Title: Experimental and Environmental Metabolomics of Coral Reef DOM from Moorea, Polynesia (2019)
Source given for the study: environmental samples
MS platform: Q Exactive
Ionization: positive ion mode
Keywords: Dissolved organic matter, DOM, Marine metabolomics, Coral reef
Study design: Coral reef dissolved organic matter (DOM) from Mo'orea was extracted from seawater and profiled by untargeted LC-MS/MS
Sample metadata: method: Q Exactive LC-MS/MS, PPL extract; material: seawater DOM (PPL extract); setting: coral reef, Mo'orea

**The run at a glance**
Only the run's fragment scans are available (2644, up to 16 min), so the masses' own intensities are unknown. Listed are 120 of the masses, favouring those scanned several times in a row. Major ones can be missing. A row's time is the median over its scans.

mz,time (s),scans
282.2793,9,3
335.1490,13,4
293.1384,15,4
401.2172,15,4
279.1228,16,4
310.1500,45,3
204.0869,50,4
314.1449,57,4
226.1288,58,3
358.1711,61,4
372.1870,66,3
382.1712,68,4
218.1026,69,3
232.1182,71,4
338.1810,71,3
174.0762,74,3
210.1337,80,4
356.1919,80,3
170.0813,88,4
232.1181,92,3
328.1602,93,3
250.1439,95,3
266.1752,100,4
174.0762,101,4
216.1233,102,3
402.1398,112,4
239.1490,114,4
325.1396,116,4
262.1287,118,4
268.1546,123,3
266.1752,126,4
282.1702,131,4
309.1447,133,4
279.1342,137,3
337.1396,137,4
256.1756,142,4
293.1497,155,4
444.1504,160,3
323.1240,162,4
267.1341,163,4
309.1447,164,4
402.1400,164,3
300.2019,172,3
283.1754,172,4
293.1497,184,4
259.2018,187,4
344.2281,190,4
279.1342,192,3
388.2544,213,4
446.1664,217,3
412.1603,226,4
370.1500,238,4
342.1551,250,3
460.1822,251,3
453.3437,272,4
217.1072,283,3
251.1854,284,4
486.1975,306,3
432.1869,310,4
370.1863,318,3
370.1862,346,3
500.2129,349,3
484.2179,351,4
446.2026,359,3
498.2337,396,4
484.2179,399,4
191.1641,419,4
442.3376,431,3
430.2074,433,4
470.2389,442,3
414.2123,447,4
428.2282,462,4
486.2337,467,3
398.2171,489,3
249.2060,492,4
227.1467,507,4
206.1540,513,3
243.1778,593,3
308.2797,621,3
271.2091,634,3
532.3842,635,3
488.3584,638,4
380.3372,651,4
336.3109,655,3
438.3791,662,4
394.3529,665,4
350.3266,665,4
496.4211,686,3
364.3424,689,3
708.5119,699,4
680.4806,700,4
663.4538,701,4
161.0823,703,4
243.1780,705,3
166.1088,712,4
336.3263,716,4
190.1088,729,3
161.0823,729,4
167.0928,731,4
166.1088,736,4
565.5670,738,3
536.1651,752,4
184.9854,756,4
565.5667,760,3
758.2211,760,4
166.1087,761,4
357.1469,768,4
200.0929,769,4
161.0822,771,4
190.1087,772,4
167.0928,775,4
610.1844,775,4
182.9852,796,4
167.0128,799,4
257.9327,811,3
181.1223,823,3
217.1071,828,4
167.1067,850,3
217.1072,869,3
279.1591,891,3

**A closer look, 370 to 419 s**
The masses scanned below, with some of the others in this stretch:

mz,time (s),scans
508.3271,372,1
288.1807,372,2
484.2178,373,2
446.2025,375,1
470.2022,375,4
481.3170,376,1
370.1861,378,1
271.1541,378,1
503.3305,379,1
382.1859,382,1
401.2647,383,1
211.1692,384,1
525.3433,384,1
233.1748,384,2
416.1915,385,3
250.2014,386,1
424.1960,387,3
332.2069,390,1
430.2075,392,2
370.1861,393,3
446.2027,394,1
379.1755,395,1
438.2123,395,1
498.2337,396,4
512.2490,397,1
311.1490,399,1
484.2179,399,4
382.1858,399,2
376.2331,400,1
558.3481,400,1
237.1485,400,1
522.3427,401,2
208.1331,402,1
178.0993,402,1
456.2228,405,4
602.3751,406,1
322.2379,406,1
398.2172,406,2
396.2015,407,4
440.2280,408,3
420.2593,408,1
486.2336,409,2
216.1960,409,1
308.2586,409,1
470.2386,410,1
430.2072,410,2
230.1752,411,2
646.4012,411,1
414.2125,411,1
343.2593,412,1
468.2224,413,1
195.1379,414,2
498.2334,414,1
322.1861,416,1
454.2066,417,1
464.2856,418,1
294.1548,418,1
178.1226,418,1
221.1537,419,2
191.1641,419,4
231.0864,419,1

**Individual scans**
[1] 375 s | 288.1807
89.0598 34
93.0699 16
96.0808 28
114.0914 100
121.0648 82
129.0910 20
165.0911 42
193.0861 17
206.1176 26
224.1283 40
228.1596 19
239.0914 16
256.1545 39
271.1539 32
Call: Composition C14H26NO5+; not identified further. (p = 1.00).
Fragment ions: 89.0598 C4H9O2+ loss of C10H17NO3; 93.0699 C7H9+ loss of C7H17NO5; 96.0808 C6H10N+ loss of C8H16O5; 114.0914 C6H12NO+ loss of C8H14O4; 121.0648 C8H9O+; 129.0910 C7H13O2+ loss of C7H13NO3; 193.0861 C11H13O3+; 206.1176 C12H16NO2+; 224.1283 C12H18NO3+; 228.1596 C12H22NO3+ loss of C2H4O2; 256.1545 C13H22NO4+ loss of CH4O; 271.1539 C14H23O5+ loss of NH3

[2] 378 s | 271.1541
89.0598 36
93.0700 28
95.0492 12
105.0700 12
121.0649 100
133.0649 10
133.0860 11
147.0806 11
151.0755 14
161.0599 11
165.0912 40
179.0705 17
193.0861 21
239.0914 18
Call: Composition C14H23O5+; not identified further. (p = 1.00).
Fragment ions: 89.0598 C4H9O2+ loss of C10H14O3; 93.0700 C7H9+ loss of C7H14O5; 95.0492 C6H7O+ loss of C8H16O4; 105.0700 C8H9+ loss of C6H14O5; 121.0649 C8H9O+ loss of C6H14O4; 133.0649 C9H9O+; 133.0860 C6H13O3+ loss of C8H10O2; 147.0806 C10H11O+; 151.0755 C9H11O2+ loss of C5H12O3; 165.0912 C10H13O2+ loss of C4H10O3; 193.0861 C11H13O3+

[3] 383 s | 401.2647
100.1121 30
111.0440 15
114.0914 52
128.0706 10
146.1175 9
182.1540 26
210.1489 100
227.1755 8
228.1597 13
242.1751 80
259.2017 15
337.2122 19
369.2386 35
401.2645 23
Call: Ion C20H37N2O6+, likely [M+H]+ of C20H36N2O6; structure open. (p = 0.99).
Fragment ions: 100.1121 C6H14N+; 111.0440 C6H7O2+; 114.0914 C6H12NO+; 128.0706 C6H10NO2+; 146.1175 C7H16NO2+; 182.1540 C11H20NO+; 210.1489 C12H20NO2+ loss of C8H17NO4; 227.1755 C12H23N2O2+ loss of C8H14O4; 228.1597 C12H22NO3+ loss of C8H15NO3; 242.1751 C13H24NO3+ loss of C7H13NO3; 259.2017 C13H27N2O3+ loss of C7H10O3; 337.2122 C18H29N2O4+; 369.2386 C19H33N2O5+ loss of CH4O; 401.2645 C20H37N2O6+ precursor
Structure candidates for C20H36N2O6 [M+H]+, most likely first: 24% COC(=O)CCCCC(=O)NCCCCCCNC(=O)CCCCC(=O)OC; 3% O=C(O)CCCCCC(=O)NCCCCCCNC(=O)CCCCCC(=O)O; 73% none of these

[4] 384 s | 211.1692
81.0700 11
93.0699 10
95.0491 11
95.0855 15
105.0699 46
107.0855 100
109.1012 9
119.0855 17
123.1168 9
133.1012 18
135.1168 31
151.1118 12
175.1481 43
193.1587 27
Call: Ion C13H23O2+, likely [M+H]+ of C13H22O2; structure open. (p = 0.91).
Fragment ions: 81.0700 C6H9+ loss of C7H14O2; 93.0699 C7H9+ loss of C6H14O2; 95.0491 C6H7O+ loss of C7H16O; 95.0855 C7H11+ loss of C6H12O2; 105.0699 C8H9+; 107.0855 C8H11+ loss of C5H12O2; 109.1012 C8H13+ loss of C5H10O2; 123.1168 C9H15+ loss of C4H8O2; 133.1012 C10H13+; 135.1168 C10H15+ loss of C3H8O2; 151.1118 C10H15O+ loss of C3H8O; 175.1481 C13H19+ loss of 2 H2O; 193.1587 C13H21O+ loss of H2O

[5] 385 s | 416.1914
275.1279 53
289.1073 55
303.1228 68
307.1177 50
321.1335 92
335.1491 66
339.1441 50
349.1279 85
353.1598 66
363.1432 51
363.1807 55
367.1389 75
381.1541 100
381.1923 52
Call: Ion C19H30NO9+, likely [M+NH4]+ of C19H26O9; structure open. (p = 0.98).
Fragment ions: 275.1279 C16H19O4+; 289.1073 C16H17O5+; 303.1228 C17H19O5+; 307.1177 C16H19O6+; 321.1335 C17H21O6+; 335.1491 C18H23O6+; 339.1441 C17H23O7+ loss of C2H7NO2; 349.1279 C18H21O7+; 353.1598 C18H25O7+ loss of CH5NO2; 363.1432 C19H23O7+ loss of 2 H2O + NH3; 367.1389 C18H23O8+; 381.1541 C19H25O8+ loss of H2O + NH3

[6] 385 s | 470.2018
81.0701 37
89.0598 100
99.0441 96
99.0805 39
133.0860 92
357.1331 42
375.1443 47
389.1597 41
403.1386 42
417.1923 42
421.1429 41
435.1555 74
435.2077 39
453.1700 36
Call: Ion C22H32NO10+, likely [M+NH4]+ of C22H28O10; structure open. (p = 0.90).
Fragment ions: 81.0701 C6H9+; 89.0598 C4H9O2+; 99.0441 C5H7O2+; 99.0805 C6H11O+; 133.0860 C6H13O3+; 357.1331 C20H21O6+; 375.1443 C20H23O7+; 389.1597 C21H25O7+; 403.1386 C21H23O8+

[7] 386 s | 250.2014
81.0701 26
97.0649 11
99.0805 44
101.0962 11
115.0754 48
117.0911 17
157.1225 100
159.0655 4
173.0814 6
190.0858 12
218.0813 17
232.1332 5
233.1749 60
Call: Ion C12H28NO4+, likely [M+NH4]+ of C12H24O4; structure open. (p = 0.97).
Fragment ions: 81.0701 C6H9+; 97.0649 C6H9O+; 99.0805 C6H11O+; 101.0962 C6H13O+ loss of C6H15NO3; 115.0754 C6H11O2+; 117.0911 C6H13O2+ loss of C6H15NO2; 157.1225 C9H17O2+; 233.1749 C12H25O4+ loss of NH3

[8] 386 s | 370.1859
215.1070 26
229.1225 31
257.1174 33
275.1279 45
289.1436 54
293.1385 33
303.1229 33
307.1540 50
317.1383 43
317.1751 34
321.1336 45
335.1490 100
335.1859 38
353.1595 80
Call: Ion C18H28NO7+, likely [M+NH4]+ of C18H24O7; structure open. (p = 0.98).
Fragment ions: 229.1225 C15H17O2+; 257.1174 C16H17O3+; 275.1279 C16H19O4+; 289.1436 C17H21O4+; 293.1385 C16H21O5+ loss of C2H7NO2; 303.1229 C17H19O5+; 307.1540 C17H23O5+ loss of CH5NO2; 317.1383 C18H21O5+ loss of 2 H2O + NH3; 321.1336 C17H21O6+; 335.1490 C18H23O6+ loss of H2O + NH3; 353.1595 C18H25O7+ loss of NH3

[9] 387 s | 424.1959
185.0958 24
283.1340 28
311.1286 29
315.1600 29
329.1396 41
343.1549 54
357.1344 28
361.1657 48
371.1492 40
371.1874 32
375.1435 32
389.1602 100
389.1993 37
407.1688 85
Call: Ion C21H30NO8+, likely [M+NH4]+ of C21H26O8; structure open. (p = 0.95).
Fragment ions: 185.0958 C13H13O+; 283.1340 C18H19O3+; 311.1286 C19H19O4+; 315.1600 C19H23O4+ loss of C2H7NO4; 329.1396 C19H21O5+; 343.1549 C20H23O5+; 357.1344 C20H21O6+; 361.1657 C20H25O6+ loss of CH5NO2; 371.1492 C21H23O6+ loss of 2 H2O + NH3; 375.1435 C20H23O7+; 389.1602 C21H25O7+ loss of H2O + NH3

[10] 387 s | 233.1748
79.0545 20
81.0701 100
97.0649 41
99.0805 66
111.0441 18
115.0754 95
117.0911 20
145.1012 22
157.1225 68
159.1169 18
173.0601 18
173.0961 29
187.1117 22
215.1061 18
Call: Appears at about the same time as scan 7, and together they fit one molecule, C12H24O4, as [M+NH4]+ there and [M+H]+ here. That would make the ion C12H25O4+.
Fragment ions: 79.0545 C6H7+; 81.0701 C6H9+; 97.0649 C6H9O+; 99.0805 C6H11O+ loss of C6H14O3; 111.0441 C6H7O2+; 115.0754 C6H11O2+ loss of C6H14O2; 117.0911 C6H13O2+ loss of C6H12O2; 145.1012 C11H13+; 157.1225 C9H17O2+ loss of C3H8O2

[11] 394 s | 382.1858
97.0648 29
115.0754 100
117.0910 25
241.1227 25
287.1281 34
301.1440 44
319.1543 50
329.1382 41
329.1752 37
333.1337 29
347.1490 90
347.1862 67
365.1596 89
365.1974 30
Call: Composition C19H28NO7+; not identified further. (p = 0.99).
Fragment ions: 97.0648 C6H9O+; 115.0754 C6H11O2+; 117.0910 C6H13O2+; 241.1227 C16H17O2+; 287.1281 C17H19O4+; 301.1440 C18H21O4+; 319.1543 C18H23O5+ loss of CH5NO2; 329.1382 C19H21O5+ loss of 2 H2O + NH3; 333.1337 C18H21O6+; 347.1490 C19H23O6+ loss of H2O + NH3; 365.1596 C19H25O7+ loss of NH3

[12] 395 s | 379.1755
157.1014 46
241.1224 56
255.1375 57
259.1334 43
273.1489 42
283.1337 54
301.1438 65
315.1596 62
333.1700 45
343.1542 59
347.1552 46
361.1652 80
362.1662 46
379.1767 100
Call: Composition C20H27O7+; not identified further. (p = 1.00).
Fragment ions: 157.1014 C12H13+; 241.1224 C16H17O2+ loss of C4H10O5; 255.1375 C17H19O2+ loss of C3H8O5; 259.1334 C16H19O3+ loss of C4H8O4; 273.1489 C17H21O3+ loss of C3H6O4; 283.1337 C18H19O3+; 301.1438 C18H21O4+ loss of C2H6O3; 315.1596 C19H23O4+ loss of CH2O2 + H2O; 333.1700 C19H25O5+ loss of CH2O2; 343.1542 C20H23O5+ loss of 2 H2O; 361.1652 C20H25O6+ loss of H2O; 379.1767 C20H27O7+ precursor

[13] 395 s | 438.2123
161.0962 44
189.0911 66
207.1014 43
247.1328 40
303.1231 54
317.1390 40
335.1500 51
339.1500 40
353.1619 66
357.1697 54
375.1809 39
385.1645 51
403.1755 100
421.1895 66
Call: Composition C22H32NO8+; not identified further. (p = 0.97).
Fragment ions: 161.0962 C11H13O+; 189.0911 C12H13O2+; 207.1014 C12H15O3+; 247.1328 C15H19O3+ loss of C7H13NO5; 303.1231 C17H19O5+ loss of C5H13NO3; 317.1390 C18H21O5+ loss of C4H11NO3; 335.1500 C18H23O6+ loss of C4H9NO2; 353.1619 C21H23NO4+•; 357.1697 C21H25O5+; 375.1809 C21H27O6+ loss of CH5NO2; 385.1645 C22H25O6+ loss of 2 H2O + NH3; 403.1755 C22H27O7+ loss of H2O + NH3

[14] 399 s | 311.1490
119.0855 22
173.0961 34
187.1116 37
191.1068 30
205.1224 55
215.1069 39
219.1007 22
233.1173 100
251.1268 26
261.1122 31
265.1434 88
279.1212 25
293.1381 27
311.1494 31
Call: Ion C16H23O6+, likely [M+H]+ of C16H22O6; structure open. (p = 0.97).
Fragment ions: 119.0855 C9H11+ loss of C7H12O6; 173.0961 C12H13O+ loss of C4H10O5; 187.1116 C13H15O+ loss of C3H8O5; 191.1068 C12H15O2+ loss of C4H8O4; 205.1224 C13H17O2+ loss of C3H6O4; 215.1069 C14H15O2+; 219.1007 C13H15O3+ loss of C3H8O3; 233.1173 C14H17O3+ loss of C2H6O3; 261.1122 C15H17O4+; 265.1434 C15H21O4+ loss of CH2O2; 293.1381 C16H21O5+ loss of H2O; 311.1494 C16H23O6+ precursor

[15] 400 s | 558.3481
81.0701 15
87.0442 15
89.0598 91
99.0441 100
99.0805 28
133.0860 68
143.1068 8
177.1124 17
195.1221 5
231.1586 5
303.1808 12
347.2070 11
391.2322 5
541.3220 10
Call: Ion C25H52NO12+, likely [M+NH4]+ of C25H48O12; structure open. (p = 0.98).
Fragment ions: 81.0701 C6H9+; 87.0442 C4H7O2+; 89.0598 C4H9O2+; 99.0441 C5H7O2+; 99.0805 C6H11O+; 133.0860 C6H13O3+; 143.1068 C8H15O2+; 177.1124 C8H17O4+; 195.1221 C8H19O5+; 231.1586 C12H23O4+; 303.1808 C15H27O6+; 541.3220 C25H49O12+ loss of NH3

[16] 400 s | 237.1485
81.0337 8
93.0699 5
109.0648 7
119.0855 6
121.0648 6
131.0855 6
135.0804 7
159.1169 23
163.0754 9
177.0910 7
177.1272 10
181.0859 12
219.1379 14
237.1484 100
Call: Ion C14H21O3+, likely [M+H]+ of C14H20O3; structure open. (p = 0.89).
Fragment ions: 81.0337 C5H5O+ loss of C9H16O2; 93.0699 C7H9+ loss of C7H12O3; 109.0648 C7H9O+ loss of C7H12O2; 119.0855 C9H11+ loss of C5H10O3; 121.0648 C8H9O+ loss of C6H12O2; 131.0855 C10H11+ loss of C4H10O3; 135.0804 C9H11O+ loss of C5H10O2; 159.1169 C12H15+ loss of C2H6O3; 163.0754 C10H11O2+ loss of C4H10O; 177.0910 C11H13O2+ loss of C3H8O; 177.1272 C12H17O+ loss of C2H4O2; 181.0859 C10H13O3+ loss of C4H8; 219.1379 C14H19O2+ loss of H2O; 237.1484 C14H21O3+ precursor

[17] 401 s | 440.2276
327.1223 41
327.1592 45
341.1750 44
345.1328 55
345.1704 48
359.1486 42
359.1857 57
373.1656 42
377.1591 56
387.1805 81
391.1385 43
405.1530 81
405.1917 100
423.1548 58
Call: Ion C22H34NO8+, likely [M+NH4]+ of C22H30O8; structure open. (p = 0.92).
Fragment ions: 327.1223 C19H19O5+; 327.1592 C20H23O4+; 341.1750 C21H25O4+; 345.1328 C19H21O6+; 345.1704 C20H25O5+; 359.1486 C20H23O6+; 359.1857 C21H27O5+; 373.1656 C21H25O6+; 377.1591 C20H25O7+; 387.1805 C22H27O6+ loss of 2 H2O + NH3; 405.1917 C22H29O7+ loss of H2O + NH3

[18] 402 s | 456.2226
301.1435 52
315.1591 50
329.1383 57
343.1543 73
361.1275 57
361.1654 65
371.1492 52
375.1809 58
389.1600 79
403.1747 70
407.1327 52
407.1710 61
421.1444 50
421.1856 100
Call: Ion C22H34NO9+, likely [M+NH4]+ of C22H30O9; structure open. (p = 0.97).
Fragment ions: 315.1591 C19H23O4+; 329.1383 C19H21O5+; 343.1543 C20H23O5+; 361.1275 C19H21O7+; 361.1654 C20H25O6+; 371.1492 C21H23O6+; 375.1809 C21H27O6+; 389.1600 C21H25O7+; 403.1747 C22H27O7+ loss of 2 H2O + NH3; 407.1710 C21H27O8+; 421.1856 C22H29O8+ loss of H2O + NH3

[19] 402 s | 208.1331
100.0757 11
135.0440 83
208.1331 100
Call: Composition C12H18NO2+; not identified further. (p = 1.00).
Fragment ions: 100.0757 C5H10NO+ loss of C7H8O; 135.0440 C8H7O2+ loss of C4H11N; 208.1331 C12H18NO2+ precursor

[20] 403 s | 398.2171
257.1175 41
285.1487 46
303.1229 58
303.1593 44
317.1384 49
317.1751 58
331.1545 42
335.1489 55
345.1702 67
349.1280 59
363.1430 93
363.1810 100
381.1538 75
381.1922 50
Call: Ion C20H32NO7+, likely [M+NH4]+ of C20H28O7; structure open. (p = 0.99).
Fragment ions: 285.1487 C18H21O3+; 303.1229 C17H19O5+; 303.1593 C18H23O4+; 317.1384 C18H21O5+; 317.1751 C19H25O4+; 331.1545 C19H23O5+; 335.1489 C18H23O6+; 345.1702 C20H25O5+ loss of 2 H2O + NH3; 363.1810 C20H27O6+ loss of H2O + NH3; 381.1922 C20H29O7+ loss of NH3

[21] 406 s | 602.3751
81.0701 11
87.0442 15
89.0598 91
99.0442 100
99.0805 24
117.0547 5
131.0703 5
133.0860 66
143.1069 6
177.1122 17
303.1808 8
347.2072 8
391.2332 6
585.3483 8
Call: Ion C27H56NO13+, likely [M+NH4]+ of C27H52O13; structure open. (p = 1.00).
Fragment ions: 81.0701 C6H9+; 87.0442 C4H7O2+; 89.0598 C4H9O2+; 99.0442 C5H7O2+; 99.0805 C6H11O+; 117.0547 C5H9O3+; 131.0703 C6H11O3+; 133.0860 C6H13O3+; 143.1069 C8H15O2+; 177.1122 C8H17O4+; 303.1808 C15H27O6+; 585.3483 C27H53O13+ loss of NH3

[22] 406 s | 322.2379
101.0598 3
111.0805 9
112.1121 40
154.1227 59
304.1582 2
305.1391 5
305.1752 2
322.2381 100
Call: Composition C19H32NO3+; not identified further. (p = 0.97).
Fragment ions: 101.0598 C5H9O2+; 111.0805 C7H11O+; 112.1121 C7H14N+; 154.1227 C9H16NO+ loss of C10H16O2; 322.2381 C19H32NO3+ precursor

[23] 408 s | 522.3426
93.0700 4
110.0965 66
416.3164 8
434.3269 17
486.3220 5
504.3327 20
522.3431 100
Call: Composition C29H48NO7+; not identified further. (p = 0.99).
Fragment ions: 93.0700 C7H9+; 110.0965 C7H12N+; 416.3164 C26H42NO3+ loss of C3H6O4; 434.3269 C26H44NO4+ loss of C3H4O3; 486.3220 C29H44NO5+ loss of 2 H2O; 504.3327 C29H46NO6+ loss of H2O; 522.3431 C29H48NO7+ precursor

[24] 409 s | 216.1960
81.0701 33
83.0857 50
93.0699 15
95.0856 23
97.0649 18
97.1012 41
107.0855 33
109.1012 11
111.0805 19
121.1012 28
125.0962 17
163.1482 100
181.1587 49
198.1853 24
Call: Composition C12H26NO2+; not identified further. (p = 1.00).
Fragment ions: 81.0701 C6H9+; 83.0857 C6H11+ loss of C6H15NO2; 93.0699 C7H9+; 95.0856 C7H11+; 97.0649 C6H9O+; 97.1012 C7H13+ loss of C5H13NO2; 107.0855 C8H11+; 109.1012 C8H13+; 111.0805 C7H11O+; 121.1012 C9H13+; 163.1482 C12H19+ loss of 2 H2O + NH3; 181.1587 C12H21O+ loss of H2O + NH3; 198.1853 C12H24NO+ loss of H2O

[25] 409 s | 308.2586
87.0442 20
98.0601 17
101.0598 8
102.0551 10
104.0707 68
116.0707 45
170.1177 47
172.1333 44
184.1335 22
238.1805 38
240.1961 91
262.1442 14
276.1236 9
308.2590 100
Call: Composition C19H34NO2+; not identified further. (p = 1.00).
Fragment ions: 87.0442 C4H7O2+; 98.0601 C5H8NO+; 101.0598 C5H9O2+; 102.0551 C4H8NO2+; 104.0707 C4H10NO2+; 116.0707 C5H10NO2+ loss of C14H24; 170.1177 C9H16NO2+ loss of C10H18; 172.1333 C9H18NO2+ loss of C10H16; 184.1335 C10H18NO2+ loss of C9H16; 238.1805 C14H24NO2+ loss of C5H10; 240.1961 C14H26NO2+ loss of C5H8; 308.2590 C19H34NO2+ precursor

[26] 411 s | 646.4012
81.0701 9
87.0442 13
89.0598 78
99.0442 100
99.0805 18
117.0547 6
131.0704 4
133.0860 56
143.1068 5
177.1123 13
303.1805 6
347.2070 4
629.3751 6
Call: Ion C29H60NO14+, likely [M+NH4]+ of C29H56O14; structure open. (p = 0.98). Class: Carboxylic acids and derivatives.
Fragment ions: 81.0701 C6H9+; 87.0442 C4H7O2+; 89.0598 C4H9O2+; 99.0442 C5H7O2+; 99.0805 C6H11O+; 117.0547 C5H9O3+; 131.0704 C6H11O3+; 133.0860 C6H13O3+; 143.1068 C8H15O2+; 177.1123 C8H17O4+; 303.1805 C15H27O6+; 347.2070 C17H31O7+; 629.3751 C29H57O14+ loss of NH3
Structure candidates for C29H56O14 [M+NH4]+, most likely first: 21% C#CCOCCOCCOCCOCCOCCOCCOCCOCCOCCOCCOCCOCCOCCO; 79% none of these

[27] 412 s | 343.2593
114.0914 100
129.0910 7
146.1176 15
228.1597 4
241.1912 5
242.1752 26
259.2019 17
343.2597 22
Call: Ion C18H35N2O4+, likely [M+H]+ of C18H34N2O4; structure open. (p = 0.98). Class: Fatty Acyls.
Fragment ions: 114.0914 C6H12NO+; 129.0910 C7H13O2+; 146.1176 C7H16NO2+ loss of C11H19NO2; 228.1597 C12H22NO3+ loss of C6H13NO; 241.1912 C13H25N2O2+ loss of C5H10O2; 242.1752 C13H24NO3+ loss of C5H11NO; 259.2019 C13H27N2O3+ loss of C5H8O; 343.2597 C18H35N2O4+ precursor

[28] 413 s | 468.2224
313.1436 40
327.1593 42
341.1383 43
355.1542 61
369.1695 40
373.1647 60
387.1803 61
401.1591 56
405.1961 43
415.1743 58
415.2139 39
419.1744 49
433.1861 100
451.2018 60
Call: Ion C23H34NO9+, likely [M+NH4]+ of C23H30O9; structure open. (p = 0.94).
Fragment ions: 327.1593 C20H23O4+; 341.1383 C20H21O5+; 355.1542 C21H23O5+; 369.1695 C22H25O5+; 373.1647 C21H25O6+; 387.1803 C22H27O6+; 401.1591 C22H25O7+; 415.1743 C23H27O7+ loss of 2 H2O + NH3; 433.1861 C23H29O8+ loss of H2O + NH3

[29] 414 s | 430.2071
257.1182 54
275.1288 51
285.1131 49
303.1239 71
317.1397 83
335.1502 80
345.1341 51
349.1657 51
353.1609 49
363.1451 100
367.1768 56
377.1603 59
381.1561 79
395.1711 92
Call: Ion C20H32NO9+, likely [M+NH4]+ of C20H28O9; structure open. (p = 0.96).
Fragment ions: 285.1131 C17H17O4+; 303.1239 C17H19O5+; 345.1341 C19H21O6+; 349.1657 C19H25O6+; 363.1451 C19H23O7+; 377.1603 C20H25O7+ loss of 2 H2O + NH3; 395.1711 C20H27O8+ loss of H2O + NH3

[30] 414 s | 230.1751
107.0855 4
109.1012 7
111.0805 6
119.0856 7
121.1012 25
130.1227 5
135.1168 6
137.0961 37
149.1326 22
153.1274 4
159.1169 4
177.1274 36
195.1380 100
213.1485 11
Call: Ion C12H24NO3+, likely [M+NH4]+ of C12H20O3; structure open. (p = 0.97). Class: Lactones.
Fragment ions: 107.0855 C8H11+; 109.1012 C8H13+ loss of C4H11NO3; 111.0805 C7H11O+ loss of C5H13NO2; 119.0856 C9H11+; 121.1012 C9H13+; 135.1168 C10H15+; 137.0961 C9H13O+; 149.1326 C11H17+; 153.1274 C10H17O+ loss of C2H7NO2; 159.1169 C12H15+; 177.1274 C12H17O+ loss of 2 H2O + NH3; 195.1380 C12H19O2+ loss of H2O + NH3; 213.1485 C12H21O3+ loss of NH3

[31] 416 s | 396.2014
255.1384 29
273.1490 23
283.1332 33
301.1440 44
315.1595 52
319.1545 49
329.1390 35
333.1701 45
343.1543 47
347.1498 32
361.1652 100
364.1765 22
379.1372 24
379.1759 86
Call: Composition C20H30NO7+; not identified further. (p = 1.00).
Fragment ions: 255.1384 C17H19O2+; 273.1490 C17H21O3+ loss of C3H9NO4; 283.1332 C18H19O3+; 301.1440 C18H21O4+; 315.1595 C19H23O4+; 319.1545 C18H23O5+ loss of C2H7NO2; 329.1390 C19H21O5+; 333.1701 C19H25O5+ loss of CH5NO2; 343.1543 C20H23O5+ loss of 2 H2O + NH3; 347.1498 C19H23O6+; 361.1652 C20H25O6+ loss of H2O + NH3; 364.1765 C19H26NO6+ loss of CH4O; 379.1759 C20H27O7+ loss of NH3

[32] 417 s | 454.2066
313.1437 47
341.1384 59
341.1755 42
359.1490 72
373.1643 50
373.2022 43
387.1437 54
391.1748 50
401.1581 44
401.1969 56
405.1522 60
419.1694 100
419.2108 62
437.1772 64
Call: Ion C22H32NO9+, likely [M+NH4]+ of C22H28O9; structure open. (p = 0.97).
Fragment ions: 313.1437 C19H21O4+; 341.1384 C20H21O5+; 341.1755 C21H25O4+; 359.1490 C20H23O6+; 373.1643 C21H25O6+; 387.1437 C21H23O7+; 391.1748 C21H27O7+ loss of CH5NO2; 419.1694 C22H27O8+ loss of H2O + NH3

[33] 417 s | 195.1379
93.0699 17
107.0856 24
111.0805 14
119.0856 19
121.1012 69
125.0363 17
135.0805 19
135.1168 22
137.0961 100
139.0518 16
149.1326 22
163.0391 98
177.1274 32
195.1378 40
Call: Composition C12H19O2+; not identified further. (p = 1.00).
Fragment ions: 93.0699 C7H9+ loss of C5H10O2; 107.0856 C8H11+ loss of C4H8O2; 111.0805 C7H11O+ loss of C5H8O; 119.0856 C9H11+ loss of C3H8O2; 121.1012 C9H13+ loss of C3H6O2; 135.0805 C9H11O+ loss of C3H8O; 135.1168 C10H15+ loss of C2H4O2; 137.0961 C9H13O+ loss of C3H6O; 149.1326 C11H17+ loss of CH2O2; 177.1274 C12H17O+ loss of H2O; 195.1378 C12H19O2+ precursor

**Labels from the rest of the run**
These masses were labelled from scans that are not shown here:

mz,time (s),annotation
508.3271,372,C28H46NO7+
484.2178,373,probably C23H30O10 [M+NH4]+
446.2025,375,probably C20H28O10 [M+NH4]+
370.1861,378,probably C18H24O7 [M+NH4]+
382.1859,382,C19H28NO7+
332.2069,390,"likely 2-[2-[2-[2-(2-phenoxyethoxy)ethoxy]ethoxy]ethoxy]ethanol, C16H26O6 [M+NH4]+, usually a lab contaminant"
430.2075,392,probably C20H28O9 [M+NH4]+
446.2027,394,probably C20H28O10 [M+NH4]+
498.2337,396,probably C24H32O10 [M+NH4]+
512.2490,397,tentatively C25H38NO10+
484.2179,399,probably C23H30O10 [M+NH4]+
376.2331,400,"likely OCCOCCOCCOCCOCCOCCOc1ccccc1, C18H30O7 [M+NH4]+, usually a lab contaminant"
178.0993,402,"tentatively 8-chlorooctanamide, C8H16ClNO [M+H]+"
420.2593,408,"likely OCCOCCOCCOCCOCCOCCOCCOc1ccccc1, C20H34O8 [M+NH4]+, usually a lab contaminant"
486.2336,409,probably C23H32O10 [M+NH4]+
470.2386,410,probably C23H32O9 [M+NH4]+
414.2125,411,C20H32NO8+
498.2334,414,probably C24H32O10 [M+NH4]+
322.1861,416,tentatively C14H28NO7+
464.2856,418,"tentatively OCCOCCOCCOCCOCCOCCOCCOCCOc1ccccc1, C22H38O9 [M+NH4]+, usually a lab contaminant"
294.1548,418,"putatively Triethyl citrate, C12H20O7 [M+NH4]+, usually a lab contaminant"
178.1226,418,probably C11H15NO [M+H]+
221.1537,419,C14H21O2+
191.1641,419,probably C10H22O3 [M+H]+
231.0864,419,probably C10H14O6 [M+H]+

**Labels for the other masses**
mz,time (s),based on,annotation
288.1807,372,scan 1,"C14H26NO5+, in a PEG-type series, so probably a contaminant"
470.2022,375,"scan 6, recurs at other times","probably C22H28O10 [M+NH4]+ (perhaps background, or a peak's tail)"
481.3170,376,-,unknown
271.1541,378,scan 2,C14H23O5+
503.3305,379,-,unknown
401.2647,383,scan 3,probably C20H36N2O6 [M+H]+
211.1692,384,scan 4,probably C13H22O2 [M+H]+
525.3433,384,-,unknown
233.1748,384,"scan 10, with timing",probably [M+H]+ of the molecule that gives 250.2014 (C12H24O4)
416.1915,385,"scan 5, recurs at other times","probably C19H26O9 [M+NH4]+ (perhaps background, or a peak's tail)"
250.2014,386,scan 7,probably C12H24O4 [M+NH4]+
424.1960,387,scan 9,probably C21H26O8 [M+NH4]+
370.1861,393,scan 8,probably C18H24O7 [M+NH4]+
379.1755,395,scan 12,C20H27O7+
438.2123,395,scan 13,C22H32NO8+
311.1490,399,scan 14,probably C16H22O6 [M+H]+
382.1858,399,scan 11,C19H28NO7+
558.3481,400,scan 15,probably C25H48O12 [M+NH4]+
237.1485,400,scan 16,probably C14H20O3 [M+H]+
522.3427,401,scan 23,C29H48NO7+
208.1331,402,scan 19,C12H18NO2+
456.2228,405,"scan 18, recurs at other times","probably C22H30O9 [M+NH4]+ (perhaps background, or a peak's tail)"
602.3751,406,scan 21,probably C27H52O13 [M+NH4]+
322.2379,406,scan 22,C19H32NO3+
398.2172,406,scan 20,probably C20H28O7 [M+NH4]+
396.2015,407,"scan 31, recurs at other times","C20H30NO7+ (perhaps background, or a peak's tail)"
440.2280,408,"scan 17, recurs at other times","probably C22H30O8 [M+NH4]+ (perhaps background, or a peak's tail)"
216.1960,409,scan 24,C12H26NO2+
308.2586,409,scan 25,C19H34NO2+
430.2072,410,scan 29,probably C20H28O9 [M+NH4]+
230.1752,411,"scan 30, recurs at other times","probably C12H20O3 [M+NH4]+ (perhaps background, or a peak's tail)"
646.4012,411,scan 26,probably C29H56O14 [M+NH4]+
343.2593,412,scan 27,probably C18H34N2O4 [M+H]+
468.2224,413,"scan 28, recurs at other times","probably C23H30O9 [M+NH4]+ (perhaps background, or a peak's tail)"
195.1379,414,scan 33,C12H19O2+
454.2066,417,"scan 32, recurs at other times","probably C22H28O9 [M+NH4]+ (perhaps background, or a peak's tail)"

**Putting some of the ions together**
- At 386 s, 2 masses probably come from one molecule, C12H24O4: 250.2014 [M+NH4]+ and 233.1748 [M+H]+.